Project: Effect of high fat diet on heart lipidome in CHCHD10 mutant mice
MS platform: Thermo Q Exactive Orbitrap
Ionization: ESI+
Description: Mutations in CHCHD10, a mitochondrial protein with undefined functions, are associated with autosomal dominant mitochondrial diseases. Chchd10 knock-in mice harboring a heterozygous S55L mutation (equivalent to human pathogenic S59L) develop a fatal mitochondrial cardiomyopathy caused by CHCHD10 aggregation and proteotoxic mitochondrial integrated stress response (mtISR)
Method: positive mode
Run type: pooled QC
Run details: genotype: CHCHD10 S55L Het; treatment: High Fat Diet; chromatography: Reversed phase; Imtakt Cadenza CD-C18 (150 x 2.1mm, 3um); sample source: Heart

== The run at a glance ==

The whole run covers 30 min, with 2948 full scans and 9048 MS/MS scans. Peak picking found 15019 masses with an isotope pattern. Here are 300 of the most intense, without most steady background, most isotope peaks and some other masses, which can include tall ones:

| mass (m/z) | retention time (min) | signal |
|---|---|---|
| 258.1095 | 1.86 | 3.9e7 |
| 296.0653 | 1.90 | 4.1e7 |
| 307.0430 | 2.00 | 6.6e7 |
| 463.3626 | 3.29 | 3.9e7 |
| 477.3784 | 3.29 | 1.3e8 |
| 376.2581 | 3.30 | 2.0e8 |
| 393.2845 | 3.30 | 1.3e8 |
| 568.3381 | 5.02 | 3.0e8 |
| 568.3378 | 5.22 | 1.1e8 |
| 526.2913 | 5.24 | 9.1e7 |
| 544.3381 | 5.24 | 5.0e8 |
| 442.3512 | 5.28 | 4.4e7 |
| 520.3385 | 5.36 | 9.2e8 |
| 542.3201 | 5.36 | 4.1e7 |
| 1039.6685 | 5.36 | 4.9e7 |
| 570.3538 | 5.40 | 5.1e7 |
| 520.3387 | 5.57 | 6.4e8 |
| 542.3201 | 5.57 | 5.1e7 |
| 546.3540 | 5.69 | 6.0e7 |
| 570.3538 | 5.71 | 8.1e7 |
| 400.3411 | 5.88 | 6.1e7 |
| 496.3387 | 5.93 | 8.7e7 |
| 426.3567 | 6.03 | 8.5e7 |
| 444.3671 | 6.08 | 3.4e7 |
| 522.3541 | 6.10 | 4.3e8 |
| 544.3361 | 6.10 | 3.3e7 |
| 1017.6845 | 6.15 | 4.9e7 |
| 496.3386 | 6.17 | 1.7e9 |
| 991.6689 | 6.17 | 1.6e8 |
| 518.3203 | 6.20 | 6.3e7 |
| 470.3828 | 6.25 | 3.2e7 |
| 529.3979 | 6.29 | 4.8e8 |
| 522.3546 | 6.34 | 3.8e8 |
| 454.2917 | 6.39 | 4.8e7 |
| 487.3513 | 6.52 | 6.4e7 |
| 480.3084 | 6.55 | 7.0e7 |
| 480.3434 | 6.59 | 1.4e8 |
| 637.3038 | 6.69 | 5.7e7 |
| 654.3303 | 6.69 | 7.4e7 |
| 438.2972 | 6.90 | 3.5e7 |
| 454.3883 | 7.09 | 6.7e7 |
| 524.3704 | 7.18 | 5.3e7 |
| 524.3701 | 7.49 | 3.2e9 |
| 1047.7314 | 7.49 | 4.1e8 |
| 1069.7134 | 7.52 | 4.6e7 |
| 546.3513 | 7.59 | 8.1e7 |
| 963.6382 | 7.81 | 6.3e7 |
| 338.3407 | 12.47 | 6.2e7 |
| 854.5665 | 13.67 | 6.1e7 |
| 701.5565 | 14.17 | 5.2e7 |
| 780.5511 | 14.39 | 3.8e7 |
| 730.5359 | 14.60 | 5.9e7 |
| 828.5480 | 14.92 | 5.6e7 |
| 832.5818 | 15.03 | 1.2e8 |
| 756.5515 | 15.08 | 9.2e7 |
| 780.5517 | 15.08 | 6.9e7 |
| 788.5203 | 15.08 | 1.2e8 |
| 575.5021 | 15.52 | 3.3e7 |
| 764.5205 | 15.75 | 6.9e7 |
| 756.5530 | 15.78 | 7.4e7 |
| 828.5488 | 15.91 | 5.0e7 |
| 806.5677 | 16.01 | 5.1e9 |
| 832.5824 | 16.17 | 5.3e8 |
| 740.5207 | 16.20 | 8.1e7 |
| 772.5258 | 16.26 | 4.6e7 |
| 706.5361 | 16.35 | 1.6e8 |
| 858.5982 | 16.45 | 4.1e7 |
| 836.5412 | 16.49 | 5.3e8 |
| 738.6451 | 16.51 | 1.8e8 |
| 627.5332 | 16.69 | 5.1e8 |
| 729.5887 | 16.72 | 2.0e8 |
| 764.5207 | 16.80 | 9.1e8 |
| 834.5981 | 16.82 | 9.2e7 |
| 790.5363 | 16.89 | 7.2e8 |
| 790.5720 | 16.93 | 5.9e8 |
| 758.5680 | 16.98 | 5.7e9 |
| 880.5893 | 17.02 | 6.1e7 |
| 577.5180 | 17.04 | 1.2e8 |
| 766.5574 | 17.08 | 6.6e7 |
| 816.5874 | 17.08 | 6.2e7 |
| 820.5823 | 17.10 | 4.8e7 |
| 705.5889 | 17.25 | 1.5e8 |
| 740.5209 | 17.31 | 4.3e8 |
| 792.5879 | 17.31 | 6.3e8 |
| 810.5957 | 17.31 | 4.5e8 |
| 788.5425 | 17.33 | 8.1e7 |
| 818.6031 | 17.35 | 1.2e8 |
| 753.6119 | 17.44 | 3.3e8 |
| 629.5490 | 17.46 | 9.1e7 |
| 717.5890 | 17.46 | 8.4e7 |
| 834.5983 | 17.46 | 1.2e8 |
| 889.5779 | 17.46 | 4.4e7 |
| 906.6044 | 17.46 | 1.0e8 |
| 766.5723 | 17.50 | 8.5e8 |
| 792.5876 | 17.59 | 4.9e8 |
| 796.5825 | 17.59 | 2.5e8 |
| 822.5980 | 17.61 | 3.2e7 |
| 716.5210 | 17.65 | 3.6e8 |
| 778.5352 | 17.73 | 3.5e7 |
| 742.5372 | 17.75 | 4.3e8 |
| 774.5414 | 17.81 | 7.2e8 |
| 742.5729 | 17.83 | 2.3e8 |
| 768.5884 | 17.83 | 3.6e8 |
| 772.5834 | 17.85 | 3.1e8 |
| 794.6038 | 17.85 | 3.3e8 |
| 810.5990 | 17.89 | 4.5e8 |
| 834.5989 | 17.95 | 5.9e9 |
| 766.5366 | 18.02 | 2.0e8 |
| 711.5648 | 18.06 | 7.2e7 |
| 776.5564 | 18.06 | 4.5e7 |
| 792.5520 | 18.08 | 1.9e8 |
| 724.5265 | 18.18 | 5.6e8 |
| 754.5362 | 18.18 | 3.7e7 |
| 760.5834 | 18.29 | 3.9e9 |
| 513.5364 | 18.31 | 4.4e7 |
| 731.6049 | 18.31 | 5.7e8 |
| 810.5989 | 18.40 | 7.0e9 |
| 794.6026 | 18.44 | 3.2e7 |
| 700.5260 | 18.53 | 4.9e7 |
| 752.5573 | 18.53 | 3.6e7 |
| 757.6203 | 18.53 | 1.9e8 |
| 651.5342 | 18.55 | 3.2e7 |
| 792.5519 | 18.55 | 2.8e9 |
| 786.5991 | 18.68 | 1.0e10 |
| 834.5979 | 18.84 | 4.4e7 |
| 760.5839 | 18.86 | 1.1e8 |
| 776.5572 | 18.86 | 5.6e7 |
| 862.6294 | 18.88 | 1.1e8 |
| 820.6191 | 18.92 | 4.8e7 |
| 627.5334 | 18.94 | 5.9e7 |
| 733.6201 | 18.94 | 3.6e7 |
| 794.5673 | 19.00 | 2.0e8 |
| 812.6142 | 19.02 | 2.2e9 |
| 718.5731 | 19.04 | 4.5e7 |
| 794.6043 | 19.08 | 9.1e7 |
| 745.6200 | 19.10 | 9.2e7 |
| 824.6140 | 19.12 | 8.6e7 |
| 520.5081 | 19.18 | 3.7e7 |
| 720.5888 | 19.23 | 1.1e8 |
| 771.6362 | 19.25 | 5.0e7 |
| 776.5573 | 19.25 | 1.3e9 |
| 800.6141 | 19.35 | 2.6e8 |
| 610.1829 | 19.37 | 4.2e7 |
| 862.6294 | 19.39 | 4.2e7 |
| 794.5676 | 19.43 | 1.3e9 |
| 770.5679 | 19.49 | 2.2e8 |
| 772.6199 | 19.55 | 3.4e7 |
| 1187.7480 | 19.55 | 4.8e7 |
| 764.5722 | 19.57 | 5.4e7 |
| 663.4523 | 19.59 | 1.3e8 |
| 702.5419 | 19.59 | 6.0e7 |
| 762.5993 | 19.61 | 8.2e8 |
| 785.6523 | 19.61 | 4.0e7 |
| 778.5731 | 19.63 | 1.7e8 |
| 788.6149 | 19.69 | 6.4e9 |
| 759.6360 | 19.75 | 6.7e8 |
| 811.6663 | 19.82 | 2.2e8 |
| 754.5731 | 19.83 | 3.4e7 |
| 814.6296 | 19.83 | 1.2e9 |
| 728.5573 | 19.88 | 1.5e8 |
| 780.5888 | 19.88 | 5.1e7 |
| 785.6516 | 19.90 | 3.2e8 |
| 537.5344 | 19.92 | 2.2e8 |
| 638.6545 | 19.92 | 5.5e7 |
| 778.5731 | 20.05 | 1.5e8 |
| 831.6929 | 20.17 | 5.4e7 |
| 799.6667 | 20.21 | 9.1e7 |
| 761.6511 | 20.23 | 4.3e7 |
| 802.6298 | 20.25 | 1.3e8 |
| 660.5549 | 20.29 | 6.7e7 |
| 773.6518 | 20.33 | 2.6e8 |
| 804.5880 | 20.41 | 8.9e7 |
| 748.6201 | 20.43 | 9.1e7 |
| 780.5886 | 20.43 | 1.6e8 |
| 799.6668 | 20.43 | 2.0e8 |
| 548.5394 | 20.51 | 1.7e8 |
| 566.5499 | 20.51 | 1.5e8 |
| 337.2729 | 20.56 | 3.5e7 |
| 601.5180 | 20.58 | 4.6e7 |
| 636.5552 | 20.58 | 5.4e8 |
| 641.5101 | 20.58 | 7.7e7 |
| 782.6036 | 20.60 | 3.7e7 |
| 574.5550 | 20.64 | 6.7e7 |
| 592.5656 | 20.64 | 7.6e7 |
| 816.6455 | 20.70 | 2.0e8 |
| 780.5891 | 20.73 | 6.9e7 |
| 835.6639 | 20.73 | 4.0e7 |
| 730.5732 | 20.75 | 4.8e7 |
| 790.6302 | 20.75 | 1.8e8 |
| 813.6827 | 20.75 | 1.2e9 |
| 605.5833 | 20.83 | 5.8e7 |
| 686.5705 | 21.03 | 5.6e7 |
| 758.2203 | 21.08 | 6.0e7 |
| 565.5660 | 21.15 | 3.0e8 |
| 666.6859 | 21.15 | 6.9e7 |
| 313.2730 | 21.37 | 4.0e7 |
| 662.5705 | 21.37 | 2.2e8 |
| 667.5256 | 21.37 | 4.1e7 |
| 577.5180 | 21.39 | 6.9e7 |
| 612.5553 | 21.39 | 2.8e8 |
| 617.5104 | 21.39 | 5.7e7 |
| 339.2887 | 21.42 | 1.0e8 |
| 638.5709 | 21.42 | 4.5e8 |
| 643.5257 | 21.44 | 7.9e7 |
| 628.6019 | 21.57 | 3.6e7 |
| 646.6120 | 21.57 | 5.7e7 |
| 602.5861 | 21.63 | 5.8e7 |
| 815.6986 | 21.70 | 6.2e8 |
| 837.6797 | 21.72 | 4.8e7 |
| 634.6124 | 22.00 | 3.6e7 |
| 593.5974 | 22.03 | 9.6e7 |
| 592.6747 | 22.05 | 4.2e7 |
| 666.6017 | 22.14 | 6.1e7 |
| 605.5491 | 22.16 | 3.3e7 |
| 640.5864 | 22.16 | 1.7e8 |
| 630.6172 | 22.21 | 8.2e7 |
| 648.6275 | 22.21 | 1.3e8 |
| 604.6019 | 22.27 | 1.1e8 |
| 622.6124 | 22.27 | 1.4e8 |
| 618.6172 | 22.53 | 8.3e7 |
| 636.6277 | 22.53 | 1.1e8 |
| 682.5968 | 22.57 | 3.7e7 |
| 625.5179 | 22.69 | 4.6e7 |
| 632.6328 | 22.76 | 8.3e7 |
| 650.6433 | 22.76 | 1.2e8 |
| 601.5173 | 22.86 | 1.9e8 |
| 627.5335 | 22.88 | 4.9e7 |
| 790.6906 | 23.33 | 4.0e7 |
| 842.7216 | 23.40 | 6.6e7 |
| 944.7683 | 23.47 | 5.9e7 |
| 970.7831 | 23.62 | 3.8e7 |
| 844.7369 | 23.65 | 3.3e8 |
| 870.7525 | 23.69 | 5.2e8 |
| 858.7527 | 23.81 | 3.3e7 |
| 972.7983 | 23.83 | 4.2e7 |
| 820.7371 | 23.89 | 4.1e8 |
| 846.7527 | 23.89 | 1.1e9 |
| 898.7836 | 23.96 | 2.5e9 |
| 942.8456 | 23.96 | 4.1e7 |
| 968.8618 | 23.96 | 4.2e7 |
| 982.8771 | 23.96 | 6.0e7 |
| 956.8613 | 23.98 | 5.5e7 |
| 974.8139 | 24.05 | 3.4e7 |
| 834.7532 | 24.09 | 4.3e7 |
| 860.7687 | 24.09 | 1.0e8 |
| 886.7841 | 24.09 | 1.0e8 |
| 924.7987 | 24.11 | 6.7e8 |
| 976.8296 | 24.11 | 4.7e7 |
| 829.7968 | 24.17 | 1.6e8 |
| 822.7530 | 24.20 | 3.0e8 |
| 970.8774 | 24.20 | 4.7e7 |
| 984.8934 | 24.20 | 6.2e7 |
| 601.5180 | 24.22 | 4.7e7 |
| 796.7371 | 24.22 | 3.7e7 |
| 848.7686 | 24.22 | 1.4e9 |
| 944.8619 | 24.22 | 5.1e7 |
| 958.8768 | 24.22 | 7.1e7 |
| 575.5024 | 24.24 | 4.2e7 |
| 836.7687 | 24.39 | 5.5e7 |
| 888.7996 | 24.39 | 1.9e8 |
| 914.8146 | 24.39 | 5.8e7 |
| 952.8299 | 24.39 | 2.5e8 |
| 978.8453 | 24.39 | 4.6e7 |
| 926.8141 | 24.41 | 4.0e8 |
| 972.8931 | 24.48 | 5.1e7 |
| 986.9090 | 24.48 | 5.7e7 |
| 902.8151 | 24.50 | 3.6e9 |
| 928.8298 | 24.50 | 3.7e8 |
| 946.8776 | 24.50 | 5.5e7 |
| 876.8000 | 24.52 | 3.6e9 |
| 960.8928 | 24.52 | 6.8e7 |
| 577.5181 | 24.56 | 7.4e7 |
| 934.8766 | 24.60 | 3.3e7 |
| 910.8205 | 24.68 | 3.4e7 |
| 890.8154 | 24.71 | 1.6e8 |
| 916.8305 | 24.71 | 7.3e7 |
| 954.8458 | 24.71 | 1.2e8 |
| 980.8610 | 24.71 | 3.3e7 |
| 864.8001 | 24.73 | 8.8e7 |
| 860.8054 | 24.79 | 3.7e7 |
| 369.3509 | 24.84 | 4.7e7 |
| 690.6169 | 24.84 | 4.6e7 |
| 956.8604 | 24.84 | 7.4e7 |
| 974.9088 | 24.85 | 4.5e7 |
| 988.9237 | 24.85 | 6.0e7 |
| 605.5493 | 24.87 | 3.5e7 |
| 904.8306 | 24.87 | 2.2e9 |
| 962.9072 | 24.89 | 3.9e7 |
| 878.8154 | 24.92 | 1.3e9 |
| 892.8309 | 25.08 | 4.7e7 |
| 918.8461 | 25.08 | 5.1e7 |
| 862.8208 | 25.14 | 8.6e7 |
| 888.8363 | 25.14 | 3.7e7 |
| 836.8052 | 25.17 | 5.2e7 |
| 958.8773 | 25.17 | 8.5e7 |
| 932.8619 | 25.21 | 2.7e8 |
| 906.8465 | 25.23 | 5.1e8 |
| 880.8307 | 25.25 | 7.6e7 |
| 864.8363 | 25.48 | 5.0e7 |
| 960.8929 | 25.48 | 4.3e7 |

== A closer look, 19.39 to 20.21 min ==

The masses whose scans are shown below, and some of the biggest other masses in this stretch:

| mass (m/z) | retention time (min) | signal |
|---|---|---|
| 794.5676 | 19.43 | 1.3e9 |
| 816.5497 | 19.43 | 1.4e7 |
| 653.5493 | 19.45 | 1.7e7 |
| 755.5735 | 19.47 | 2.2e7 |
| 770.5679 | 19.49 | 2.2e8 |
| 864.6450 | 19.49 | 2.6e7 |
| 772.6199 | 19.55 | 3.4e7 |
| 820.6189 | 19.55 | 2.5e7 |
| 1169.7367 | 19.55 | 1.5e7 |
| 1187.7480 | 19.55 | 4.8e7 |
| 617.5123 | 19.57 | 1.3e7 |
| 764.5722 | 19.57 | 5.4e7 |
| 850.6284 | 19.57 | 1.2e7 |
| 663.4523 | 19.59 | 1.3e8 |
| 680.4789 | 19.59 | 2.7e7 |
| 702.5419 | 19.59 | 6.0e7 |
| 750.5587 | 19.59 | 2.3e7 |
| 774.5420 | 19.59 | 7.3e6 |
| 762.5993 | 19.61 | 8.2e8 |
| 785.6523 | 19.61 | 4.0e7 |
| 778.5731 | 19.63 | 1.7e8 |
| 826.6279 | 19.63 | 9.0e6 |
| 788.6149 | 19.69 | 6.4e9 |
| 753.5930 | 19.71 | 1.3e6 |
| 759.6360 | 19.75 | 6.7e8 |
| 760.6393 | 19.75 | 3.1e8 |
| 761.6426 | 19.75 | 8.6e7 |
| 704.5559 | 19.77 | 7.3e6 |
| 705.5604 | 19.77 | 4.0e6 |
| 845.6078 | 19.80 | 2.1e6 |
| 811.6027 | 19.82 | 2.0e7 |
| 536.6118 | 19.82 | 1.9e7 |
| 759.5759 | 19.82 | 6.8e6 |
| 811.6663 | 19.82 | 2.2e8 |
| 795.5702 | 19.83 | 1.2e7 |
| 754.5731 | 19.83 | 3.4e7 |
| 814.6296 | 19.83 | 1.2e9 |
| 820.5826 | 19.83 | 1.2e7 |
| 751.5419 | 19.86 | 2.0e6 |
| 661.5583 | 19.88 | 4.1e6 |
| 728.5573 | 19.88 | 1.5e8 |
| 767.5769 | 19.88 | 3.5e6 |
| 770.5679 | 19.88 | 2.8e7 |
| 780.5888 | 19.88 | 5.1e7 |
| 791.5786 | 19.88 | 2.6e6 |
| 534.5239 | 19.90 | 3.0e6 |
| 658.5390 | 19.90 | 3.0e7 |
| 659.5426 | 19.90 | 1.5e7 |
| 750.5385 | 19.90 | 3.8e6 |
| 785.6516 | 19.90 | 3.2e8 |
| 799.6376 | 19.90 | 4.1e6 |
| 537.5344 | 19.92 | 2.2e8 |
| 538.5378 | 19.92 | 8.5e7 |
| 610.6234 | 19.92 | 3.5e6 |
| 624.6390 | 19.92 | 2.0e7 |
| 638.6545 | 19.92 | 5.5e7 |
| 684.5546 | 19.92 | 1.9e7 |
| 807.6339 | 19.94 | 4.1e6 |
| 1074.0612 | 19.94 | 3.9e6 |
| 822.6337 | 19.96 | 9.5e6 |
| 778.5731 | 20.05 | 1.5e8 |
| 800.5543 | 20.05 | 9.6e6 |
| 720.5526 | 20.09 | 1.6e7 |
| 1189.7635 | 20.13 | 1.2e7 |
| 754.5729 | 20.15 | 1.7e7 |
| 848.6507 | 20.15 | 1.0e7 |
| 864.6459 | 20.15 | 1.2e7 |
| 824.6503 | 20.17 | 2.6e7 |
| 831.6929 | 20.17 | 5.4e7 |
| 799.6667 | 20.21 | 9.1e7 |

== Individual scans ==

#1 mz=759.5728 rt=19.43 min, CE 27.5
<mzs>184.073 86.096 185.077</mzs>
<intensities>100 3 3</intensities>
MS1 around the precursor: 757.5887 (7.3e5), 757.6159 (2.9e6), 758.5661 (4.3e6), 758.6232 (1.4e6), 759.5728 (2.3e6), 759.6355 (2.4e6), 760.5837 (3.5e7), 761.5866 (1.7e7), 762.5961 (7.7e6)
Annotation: Likely the lipid PC 34:2 (C42H80NO8P, [M+H]+). What was isolated is the M+1 isotope of that ion. Confidence 0.88. The spectrum may be mixed.

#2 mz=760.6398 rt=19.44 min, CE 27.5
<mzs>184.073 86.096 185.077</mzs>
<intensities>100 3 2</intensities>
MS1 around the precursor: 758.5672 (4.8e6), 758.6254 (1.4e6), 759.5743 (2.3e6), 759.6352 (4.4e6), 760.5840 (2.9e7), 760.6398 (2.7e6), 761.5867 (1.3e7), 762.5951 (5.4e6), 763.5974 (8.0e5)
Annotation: Lipid SM 38:1;O2 (C43H87N2O6P, [M+H]+); chains and positions are not fixed. What was isolated is the M+1 isotope of that ion. Confidence 0.93. The spectrum may be mixed.

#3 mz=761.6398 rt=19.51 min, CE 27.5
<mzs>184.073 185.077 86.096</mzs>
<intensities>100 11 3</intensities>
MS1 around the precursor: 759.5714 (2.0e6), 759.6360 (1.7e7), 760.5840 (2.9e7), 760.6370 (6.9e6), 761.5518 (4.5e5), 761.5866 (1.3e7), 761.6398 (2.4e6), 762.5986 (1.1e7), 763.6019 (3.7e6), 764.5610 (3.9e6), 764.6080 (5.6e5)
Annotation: Lipid SM 38:1;O2 (C43H87N2O6P, [M+H]+); chains and positions are not fixed. What was isolated is the M+2 isotope of that ion. Confidence 0.90. The spectrum may be mixed.

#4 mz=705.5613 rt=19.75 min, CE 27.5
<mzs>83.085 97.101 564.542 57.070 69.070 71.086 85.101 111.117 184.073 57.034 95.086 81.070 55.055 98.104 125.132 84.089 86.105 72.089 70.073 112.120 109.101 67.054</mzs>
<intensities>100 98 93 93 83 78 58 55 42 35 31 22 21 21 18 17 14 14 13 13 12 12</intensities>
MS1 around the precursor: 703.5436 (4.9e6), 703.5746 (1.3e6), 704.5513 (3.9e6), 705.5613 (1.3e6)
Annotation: The ion is C39H79NO7P+. What was isolated is the M+1 isotope of that ion. Confidence 0.93.

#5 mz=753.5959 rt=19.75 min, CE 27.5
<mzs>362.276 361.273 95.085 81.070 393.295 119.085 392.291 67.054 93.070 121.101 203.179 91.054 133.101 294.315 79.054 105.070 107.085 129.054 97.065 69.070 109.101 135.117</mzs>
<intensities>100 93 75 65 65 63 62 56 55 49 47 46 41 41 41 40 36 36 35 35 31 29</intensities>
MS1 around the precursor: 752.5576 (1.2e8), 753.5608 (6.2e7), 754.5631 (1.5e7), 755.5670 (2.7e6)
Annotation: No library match. Ranked ion formulas (unconfirmed): C43H81N2O8+ 0.35. Small ions: 135.117 C10H15+, 133.101 C10H13+, 129.054 C6H9O3+, 121.101 C9H13+, 119.085 C9H11+, 109.101 C8H13+, 107.085 C8H11+, 105.070 C8H9+, 97.065 C6H9O+, 95.085 C7H11+, 93.070 C7H9+, 91.054 C7H7+, 81.070 C6H9+, 79.054 C6H7+, 69.070 C5H9+, 67.054 C5H7+. Often a marker: 91.054 (benzyl or tropylium); isomers are possible. The spectrum may be mixed.

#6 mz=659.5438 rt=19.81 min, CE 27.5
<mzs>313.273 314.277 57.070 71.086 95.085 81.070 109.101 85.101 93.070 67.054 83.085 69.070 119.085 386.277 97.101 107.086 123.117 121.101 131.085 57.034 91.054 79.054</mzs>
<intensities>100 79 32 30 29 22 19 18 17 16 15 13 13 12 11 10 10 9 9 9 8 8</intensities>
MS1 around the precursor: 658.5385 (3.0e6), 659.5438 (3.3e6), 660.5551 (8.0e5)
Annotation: Ion formula probably C41H72NO5+.

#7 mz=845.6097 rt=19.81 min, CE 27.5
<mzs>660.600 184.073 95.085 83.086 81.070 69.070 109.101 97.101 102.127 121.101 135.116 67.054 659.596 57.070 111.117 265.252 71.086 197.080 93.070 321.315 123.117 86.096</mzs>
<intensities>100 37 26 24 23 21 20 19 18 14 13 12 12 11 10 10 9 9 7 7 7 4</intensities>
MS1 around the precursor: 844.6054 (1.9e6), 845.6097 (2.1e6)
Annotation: Ion formula probably C46H87NO10P+. What was isolated is the M+1 isotope of that ion. Confidence 0.84.

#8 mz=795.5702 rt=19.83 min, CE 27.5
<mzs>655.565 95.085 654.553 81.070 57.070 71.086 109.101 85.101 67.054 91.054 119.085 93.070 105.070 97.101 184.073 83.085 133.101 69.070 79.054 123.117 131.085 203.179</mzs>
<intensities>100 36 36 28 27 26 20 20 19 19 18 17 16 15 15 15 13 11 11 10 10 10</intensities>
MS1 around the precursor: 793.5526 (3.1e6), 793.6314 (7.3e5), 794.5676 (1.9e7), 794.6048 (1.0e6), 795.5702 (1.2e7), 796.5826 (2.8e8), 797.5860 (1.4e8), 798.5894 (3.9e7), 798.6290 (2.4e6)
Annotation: Ion formula probably C45H81NO8P+. What was isolated is the M+1 isotope of that ion. Confidence 0.72.

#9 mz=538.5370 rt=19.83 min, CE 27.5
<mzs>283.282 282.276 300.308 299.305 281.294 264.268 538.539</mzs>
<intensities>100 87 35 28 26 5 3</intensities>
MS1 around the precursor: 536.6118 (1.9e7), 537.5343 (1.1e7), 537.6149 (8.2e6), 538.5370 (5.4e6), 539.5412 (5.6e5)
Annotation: The ion is C34H69N2O2+. What was isolated is the M+1 isotope of that ion.

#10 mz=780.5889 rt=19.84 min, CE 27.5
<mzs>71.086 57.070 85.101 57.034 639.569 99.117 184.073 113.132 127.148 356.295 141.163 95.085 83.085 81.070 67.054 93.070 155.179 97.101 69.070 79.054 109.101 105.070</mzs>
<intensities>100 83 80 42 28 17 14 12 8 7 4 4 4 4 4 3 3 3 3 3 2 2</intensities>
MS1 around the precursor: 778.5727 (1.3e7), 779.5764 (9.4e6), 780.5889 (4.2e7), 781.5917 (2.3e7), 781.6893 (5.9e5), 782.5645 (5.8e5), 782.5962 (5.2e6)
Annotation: Ion formula probably C45H83NO7P+. Confidence 0.84. Likely class: Glycerophospholipids.
Peak assignments:
- 639.569 C43H75O3+
- 356.295 C24H38NO+
- 141.163 C10H21+
- 127.148 C9H19+
- 113.132 C8H17+
- 99.117 C7H15+
- 95.085 C7H11+
- 85.101 C6H13+
- 83.085 C6H11+
- 81.070 C6H9+
- 71.086 C5H11+
- 57.070 C4H9+
- 57.034 C3H5O+

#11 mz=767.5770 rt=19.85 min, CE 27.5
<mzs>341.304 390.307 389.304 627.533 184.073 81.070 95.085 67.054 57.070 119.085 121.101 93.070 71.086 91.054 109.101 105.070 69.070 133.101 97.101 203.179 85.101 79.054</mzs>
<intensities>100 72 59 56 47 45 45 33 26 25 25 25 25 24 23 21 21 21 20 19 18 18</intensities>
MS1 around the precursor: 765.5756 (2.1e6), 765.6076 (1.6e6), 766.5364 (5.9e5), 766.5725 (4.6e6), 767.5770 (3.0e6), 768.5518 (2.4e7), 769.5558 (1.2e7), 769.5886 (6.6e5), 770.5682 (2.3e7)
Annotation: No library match. No confident formula. Small ions: 133.101 C10H13+, 121.101 C9H13+, 119.085 C9H11+, 109.101 C8H13+, 105.070 C8H9+, 97.101 C7H13+, 95.085 C7H11+, 93.070 C7H9+, 91.054 C7H7+, 85.101 C6H13+, 81.070 C6H9+, 79.054 C6H7+, 71.086 C5H11+, 69.070 C5H9+, 67.054 C5H7+, 57.070 C4H9+. Often a marker: 91.054 (benzyl or tropylium); isomers are possible.

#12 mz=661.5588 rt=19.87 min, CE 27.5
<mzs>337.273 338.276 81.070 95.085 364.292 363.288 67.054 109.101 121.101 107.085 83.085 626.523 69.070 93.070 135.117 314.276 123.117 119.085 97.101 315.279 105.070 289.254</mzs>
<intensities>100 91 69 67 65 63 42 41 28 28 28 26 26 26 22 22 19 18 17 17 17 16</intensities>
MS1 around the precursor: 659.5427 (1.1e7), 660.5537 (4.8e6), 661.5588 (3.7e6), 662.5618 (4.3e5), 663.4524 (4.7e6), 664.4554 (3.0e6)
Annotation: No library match. No confident formula. Neutral losses: H2O + NH3 to 626.523. Small ions: 135.117 C10H15+, 123.117 C9H15+, 121.101 C9H13+, 119.085 C9H11+, 109.101 C8H13+, 107.085 C8H11+, 105.070 C8H9+, 97.101 C7H13+, 95.085 C7H11+, 93.070 C7H9+, 83.085 C6H11+, 81.070 C6H9+, 69.070 C5H9+, 67.054 C5H7+.

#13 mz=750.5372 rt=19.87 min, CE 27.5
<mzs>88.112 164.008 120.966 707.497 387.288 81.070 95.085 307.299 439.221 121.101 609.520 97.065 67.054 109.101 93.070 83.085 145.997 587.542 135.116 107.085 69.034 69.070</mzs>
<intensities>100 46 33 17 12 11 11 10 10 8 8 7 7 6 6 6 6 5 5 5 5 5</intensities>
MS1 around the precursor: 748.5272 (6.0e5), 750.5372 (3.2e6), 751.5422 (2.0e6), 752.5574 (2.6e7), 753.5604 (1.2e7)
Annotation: C41H78NNaO7P+; most likely C41H78NO7P as [M+Na]+. No structure assigned. Confidence 0.78.
Peak assignments:
- 707.497 C39H73NaO7P+
- 609.520 C39H70NaO3+
- 439.221 C21H37NaO6P+
- 387.288 C25H39O3+
- 307.299 C21H39O+
- 164.008 C2H8NNaO4P+
- 145.997 C2H6NNaO3P+
- 135.116 C10H15+
- 121.101 C9H13+
- 109.101 C8H13+
- 107.085 C8H11+
- 97.065 C6H9O+
- 95.085 C7H11+
- 93.070 C7H9+
- 88.112 C5H14N+
- 83.085 C6H11+
- 81.070 C6H9+
- 69.070 C5H9+
- 69.034 C4H5O+
- 67.054 C5H7+

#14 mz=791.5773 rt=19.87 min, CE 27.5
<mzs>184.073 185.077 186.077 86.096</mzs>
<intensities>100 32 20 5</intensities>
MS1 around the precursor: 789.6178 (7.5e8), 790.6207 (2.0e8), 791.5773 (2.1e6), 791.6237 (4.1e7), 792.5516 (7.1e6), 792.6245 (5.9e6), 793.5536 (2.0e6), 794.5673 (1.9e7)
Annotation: Likely the lipid PC O-38:7 (C46H80NO7P, [M+H]+). What was isolated is the M+1 isotope of that ion. Confidence 0.82. The spectrum may be mixed.

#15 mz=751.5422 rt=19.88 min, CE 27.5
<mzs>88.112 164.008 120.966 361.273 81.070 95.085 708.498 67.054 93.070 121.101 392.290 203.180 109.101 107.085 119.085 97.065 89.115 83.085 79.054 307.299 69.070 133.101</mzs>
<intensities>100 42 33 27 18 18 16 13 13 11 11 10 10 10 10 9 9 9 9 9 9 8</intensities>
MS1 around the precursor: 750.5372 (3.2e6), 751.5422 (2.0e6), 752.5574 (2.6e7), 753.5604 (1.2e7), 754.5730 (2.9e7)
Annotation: Likely the lipid PE O-36:3 (C41H78NO7P, [M+Na]+). What was isolated is the M+1 isotope of that ion. Confidence 0.74.

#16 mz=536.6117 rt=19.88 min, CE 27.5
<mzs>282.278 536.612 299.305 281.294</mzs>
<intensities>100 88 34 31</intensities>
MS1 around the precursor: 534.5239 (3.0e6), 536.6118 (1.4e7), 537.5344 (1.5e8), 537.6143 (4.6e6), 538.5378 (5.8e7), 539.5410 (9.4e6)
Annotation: Ion formula probably C37H78N+. Much of the strong signal is not assigned to this ion.

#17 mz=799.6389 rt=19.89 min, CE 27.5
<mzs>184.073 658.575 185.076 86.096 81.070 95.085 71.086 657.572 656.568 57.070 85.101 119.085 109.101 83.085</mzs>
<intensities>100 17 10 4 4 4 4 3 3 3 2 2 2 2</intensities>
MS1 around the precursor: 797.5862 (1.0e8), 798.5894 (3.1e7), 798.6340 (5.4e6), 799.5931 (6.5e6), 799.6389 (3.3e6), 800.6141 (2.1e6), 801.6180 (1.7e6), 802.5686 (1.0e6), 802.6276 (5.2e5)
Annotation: Lipid PC O-38:3 (C46H88NO7P, [M+H]+); chains and positions are not fixed. What was isolated is the M+1 isotope of that ion. Confidence 0.93. The spectrum may be mixed.

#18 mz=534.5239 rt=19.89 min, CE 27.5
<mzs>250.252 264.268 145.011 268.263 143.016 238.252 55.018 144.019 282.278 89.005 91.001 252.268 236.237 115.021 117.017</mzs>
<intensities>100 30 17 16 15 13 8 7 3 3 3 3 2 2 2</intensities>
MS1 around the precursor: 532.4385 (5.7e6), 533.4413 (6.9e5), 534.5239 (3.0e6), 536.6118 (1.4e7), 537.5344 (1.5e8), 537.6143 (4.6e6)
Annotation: Tentatively the lipid Cer 35:1;O2 (C35H69NO3, [M+H-H2O]+). This ion alone may not settle the call. Confidence 0.56.
Peak assignments:
- 268.263 C17H34NO+
- 264.268 C18H34N+
- 250.252 C17H32N+
- 238.252 C16H32N+
- 55.018 C3H3O+

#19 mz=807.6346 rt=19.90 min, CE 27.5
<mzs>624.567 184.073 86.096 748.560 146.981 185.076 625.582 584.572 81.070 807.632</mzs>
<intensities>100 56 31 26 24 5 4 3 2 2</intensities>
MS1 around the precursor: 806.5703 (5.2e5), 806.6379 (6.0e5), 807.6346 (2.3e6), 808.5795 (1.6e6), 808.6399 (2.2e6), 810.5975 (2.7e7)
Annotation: Tentatively the lipid SM 40:2;O2 (C45H89N2O6P, [M+Na]+). Confidence 0.51.
Peak assignments:
- 807.632 C45H89N2NaO6P+ (precursor)
- 748.560 C42H80NNaO6P+
- 624.567 C40H75NNaO2+
- 146.981 C2H5NaO4P+
- 86.096 C5H12N+

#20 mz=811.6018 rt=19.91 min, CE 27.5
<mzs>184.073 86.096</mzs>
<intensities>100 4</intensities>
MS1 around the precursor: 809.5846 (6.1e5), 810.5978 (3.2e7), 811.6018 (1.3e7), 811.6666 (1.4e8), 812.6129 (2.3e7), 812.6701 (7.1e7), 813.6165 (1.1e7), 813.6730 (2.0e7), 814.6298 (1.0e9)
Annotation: Likely the lipid PC 38:4 (C46H84NO8P, [M+H]+). What was isolated is the M+1 isotope of that ion. Confidence 0.88. The spectrum may be mixed.

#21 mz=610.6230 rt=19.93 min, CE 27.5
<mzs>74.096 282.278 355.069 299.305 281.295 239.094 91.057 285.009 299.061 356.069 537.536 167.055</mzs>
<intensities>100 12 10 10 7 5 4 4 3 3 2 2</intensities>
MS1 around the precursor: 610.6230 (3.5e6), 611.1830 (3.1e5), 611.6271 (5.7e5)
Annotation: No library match. Ranked ion formulas (unconfirmed): C38H80N3O2+ 0.82. The first would be C38H79N3O2 as [M+H]+. If C38H80N3O2+: assigned ions: 299.305 C18H39N2O+, 282.278 C18H36NO+, 281.295 C18H37N2+, 74.096 C4H12N+.

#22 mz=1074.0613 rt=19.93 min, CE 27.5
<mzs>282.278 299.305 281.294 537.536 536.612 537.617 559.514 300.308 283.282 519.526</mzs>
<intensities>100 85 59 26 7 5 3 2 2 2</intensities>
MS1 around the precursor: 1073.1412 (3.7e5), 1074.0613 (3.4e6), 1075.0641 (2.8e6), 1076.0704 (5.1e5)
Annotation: Ion formula probably C68H137N4O4+. Confidence 0.84.
Peak assignments:
- 299.305 C18H39N2O+
- 282.278 C18H36NO+
- 281.294 C18H37N2+

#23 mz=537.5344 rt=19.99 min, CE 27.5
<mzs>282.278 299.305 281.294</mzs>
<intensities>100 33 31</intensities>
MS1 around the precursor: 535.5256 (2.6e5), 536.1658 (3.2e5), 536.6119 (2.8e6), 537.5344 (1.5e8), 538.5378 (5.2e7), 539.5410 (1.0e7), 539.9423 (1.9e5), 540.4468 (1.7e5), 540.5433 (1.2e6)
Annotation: Likely N-[2-(hexadecanoylamino)ethyl]hexadecanamide, CCCCCCCCCCCCCCCC(=O)NCCNC(=O)CCCCCCCCCCCCCCC or a close isomer (C34H68N2O2, [M+H]+). Confidence 0.73.
Peak assignments:
- 299.305 C18H39N2O+
- 282.278 C18H36NO+
- 281.294 C18H37N2+

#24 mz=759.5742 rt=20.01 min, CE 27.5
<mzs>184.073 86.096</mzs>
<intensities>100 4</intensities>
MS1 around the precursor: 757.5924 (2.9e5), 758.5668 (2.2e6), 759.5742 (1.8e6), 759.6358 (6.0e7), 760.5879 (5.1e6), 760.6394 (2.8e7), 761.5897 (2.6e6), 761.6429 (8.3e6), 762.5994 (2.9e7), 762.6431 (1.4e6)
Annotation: Tentatively the lipid PC 34:2 (C42H80NO8P, [M+H]+). What was isolated is the M+1 isotope of that ion. Confidence 0.60. The spectrum may be mixed.

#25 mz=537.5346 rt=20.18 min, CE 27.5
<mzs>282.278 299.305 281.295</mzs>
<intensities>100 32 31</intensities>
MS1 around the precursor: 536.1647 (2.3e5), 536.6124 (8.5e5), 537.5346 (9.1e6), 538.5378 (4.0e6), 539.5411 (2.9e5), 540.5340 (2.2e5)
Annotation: Likely N-[2-(hexadecanoylamino)ethyl]hexadecanamide, CCCCCCCCCCCCCCCC(=O)NCCNC(=O)CCCCCCCCCCCCCCC or a close isomer (C34H68N2O2, [M+H]+). Confidence 0.73. Likely class: Fatty Acyls.
Peak assignments:
- 299.305 C18H39N2O+
- 282.278 C18H36NO+
- 281.295 C18H37N2+

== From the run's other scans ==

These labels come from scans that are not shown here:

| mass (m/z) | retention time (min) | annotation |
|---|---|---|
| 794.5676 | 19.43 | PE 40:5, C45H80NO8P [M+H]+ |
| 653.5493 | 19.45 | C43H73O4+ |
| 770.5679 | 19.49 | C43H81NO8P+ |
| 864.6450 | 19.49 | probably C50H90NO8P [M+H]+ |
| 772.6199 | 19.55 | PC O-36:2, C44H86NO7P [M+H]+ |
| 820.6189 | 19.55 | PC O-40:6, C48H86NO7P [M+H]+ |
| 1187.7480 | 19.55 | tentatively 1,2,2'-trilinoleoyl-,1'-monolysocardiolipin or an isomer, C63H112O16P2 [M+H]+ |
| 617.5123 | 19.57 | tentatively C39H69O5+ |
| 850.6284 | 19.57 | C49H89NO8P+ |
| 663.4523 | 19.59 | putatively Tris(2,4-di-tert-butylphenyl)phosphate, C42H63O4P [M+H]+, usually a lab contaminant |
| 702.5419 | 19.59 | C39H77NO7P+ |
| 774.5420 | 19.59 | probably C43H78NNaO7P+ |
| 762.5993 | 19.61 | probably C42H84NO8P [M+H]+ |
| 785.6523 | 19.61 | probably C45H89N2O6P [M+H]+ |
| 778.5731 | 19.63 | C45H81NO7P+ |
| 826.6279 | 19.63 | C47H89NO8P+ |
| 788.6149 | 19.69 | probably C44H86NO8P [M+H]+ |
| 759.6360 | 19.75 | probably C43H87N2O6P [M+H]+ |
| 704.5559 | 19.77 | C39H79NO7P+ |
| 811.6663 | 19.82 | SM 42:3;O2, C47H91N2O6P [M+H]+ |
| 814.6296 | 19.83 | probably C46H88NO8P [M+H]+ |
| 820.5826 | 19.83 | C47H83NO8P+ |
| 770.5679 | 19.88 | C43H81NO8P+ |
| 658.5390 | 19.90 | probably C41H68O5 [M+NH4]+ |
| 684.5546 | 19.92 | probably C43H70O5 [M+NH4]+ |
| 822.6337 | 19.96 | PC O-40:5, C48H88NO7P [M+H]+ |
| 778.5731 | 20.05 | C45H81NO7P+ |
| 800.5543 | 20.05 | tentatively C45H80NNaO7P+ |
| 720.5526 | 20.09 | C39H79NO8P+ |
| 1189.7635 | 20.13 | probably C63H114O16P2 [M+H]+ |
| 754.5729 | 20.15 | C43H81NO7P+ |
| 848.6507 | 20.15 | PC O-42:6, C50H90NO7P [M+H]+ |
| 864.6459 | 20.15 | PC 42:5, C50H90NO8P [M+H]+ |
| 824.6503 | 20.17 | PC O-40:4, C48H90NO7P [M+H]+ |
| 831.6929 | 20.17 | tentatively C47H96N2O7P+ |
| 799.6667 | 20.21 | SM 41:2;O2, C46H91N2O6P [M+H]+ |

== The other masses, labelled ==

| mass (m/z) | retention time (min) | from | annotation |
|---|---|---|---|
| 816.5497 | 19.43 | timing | probably [M+Na]+ of the molecule that gives 794.5676 (PE 40:5) |
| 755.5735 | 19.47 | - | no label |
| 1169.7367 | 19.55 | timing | probably [M+H-H2O]+ of the molecule that gives 1187.7480 (tentatively 1,2,2'-trilinoleoyl-,1'-monolysocardiolipin or an isomer) |
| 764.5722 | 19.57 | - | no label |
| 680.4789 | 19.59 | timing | probably [M+NH4]+ of the molecule that gives 663.4523 (putatively Tris(2,4-di-tert-butylphenyl)phosphate), usually a lab contaminant |
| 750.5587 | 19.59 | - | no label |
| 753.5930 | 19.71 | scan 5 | no label |
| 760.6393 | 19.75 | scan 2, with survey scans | probably an isotope peak of 759.6360 |
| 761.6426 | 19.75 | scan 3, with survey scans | probably an isotope peak of 759.6360 |
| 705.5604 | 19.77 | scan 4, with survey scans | probably an isotope peak of 704.5559 |
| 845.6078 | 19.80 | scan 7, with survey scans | probably an isotope peak of 844.6046 |
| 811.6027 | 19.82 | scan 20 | perhaps an isotope peak of C46H85NO8P+ |
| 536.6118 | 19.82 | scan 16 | tentatively C37H78N+ (the spectrum may be mixed) |
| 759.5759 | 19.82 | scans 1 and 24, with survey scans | probably an isotope peak of 758.5674 |
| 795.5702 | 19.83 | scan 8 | perhaps an isotope peak of C45H81NO8P+ |
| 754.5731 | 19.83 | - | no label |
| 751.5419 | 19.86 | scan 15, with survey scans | probably an isotope peak of 750.5385 |
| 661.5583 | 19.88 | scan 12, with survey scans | probably an isotope peak of 660.5544 |
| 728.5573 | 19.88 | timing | probably [M+H]+ of the molecule that gives 750.5385 (C41H78NO7P) |
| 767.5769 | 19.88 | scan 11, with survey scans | probably an isotope peak of 766.5731 |
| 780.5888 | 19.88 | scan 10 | tentatively C45H83NO7P+ |
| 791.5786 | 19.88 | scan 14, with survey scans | probably an isotope peak of 790.5775 |
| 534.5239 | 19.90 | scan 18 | tentatively Cer 35:1;O2, C35H69NO3 [M+H-H2O]+ |
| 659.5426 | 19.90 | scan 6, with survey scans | probably an isotope peak of 658.5390 |
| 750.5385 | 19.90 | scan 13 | probably C41H78NO7P [M+Na]+ |
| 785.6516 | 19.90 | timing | probably [M+H]+ of the molecule that gives 807.6339 (tentatively SM 40:2;O2) |
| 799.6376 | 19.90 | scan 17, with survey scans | probably an isotope peak of 798.6339 |
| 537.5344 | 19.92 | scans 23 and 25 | likely N-[2-(hexadecanoylamino)ethyl]hexadecanamide or an isomer, C34H68N2O2 [M+H]+, usually a lab contaminant |
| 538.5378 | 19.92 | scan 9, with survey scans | probably an isotope peak of 537.5344 |
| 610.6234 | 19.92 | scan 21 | no label |
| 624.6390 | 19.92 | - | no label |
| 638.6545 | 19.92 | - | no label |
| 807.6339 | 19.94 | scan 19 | tentatively SM 40:2;O2, C45H89N2O6P [M+Na]+ |
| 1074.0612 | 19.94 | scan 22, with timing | probably [2M+H]+ of the molecule that gives 537.5344 (likely N-[2-(hexadecanoylamino)ethyl]hexadecanamide or an isomer), usually a lab contaminant |

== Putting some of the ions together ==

- At 19.43 min, 2 masses probably come from one molecule, PE 40:5 (C45H80NO8P): 794.5676 [M+H]+ and 816.5497 [M+Na]+.
- At 19.55 min, 2 masses probably come from one molecule, tentatively 1,2,2'-trilinoleoyl-,1'-monolysocardiolipin or an isomer (C63H112O16P2): 1187.7480 [M+H]+ and 1169.7367 [M+H-H2O]+.
- At 19.59 min, 2 masses probably come from one molecule, putatively Tris(2,4-di-tert-butylphenyl)phosphate (C42H63O4P), usually a lab contaminant: 663.4523 [M+H]+ and 680.4789 [M+NH4]+.
- At 19.90 min, 2 masses probably come from one molecule, C41H78NO7P: 750.5385 [M+Na]+ and 728.5573 [M+H]+.
- At 19.92 min, 2 masses probably come from one molecule, likely N-[2-(hexadecanoylamino)ethyl]hexadecanamide or an isomer (C34H68N2O2), usually a lab contaminant: 537.5344 [M+H]+ and 1074.0612 [2M+H]+.
- At 19.94 min, 2 masses probably come from one molecule, tentatively SM 40:2;O2 (C45H89N2O6P): 807.6339 [M+Na]+ and 785.6516 [M+H]+.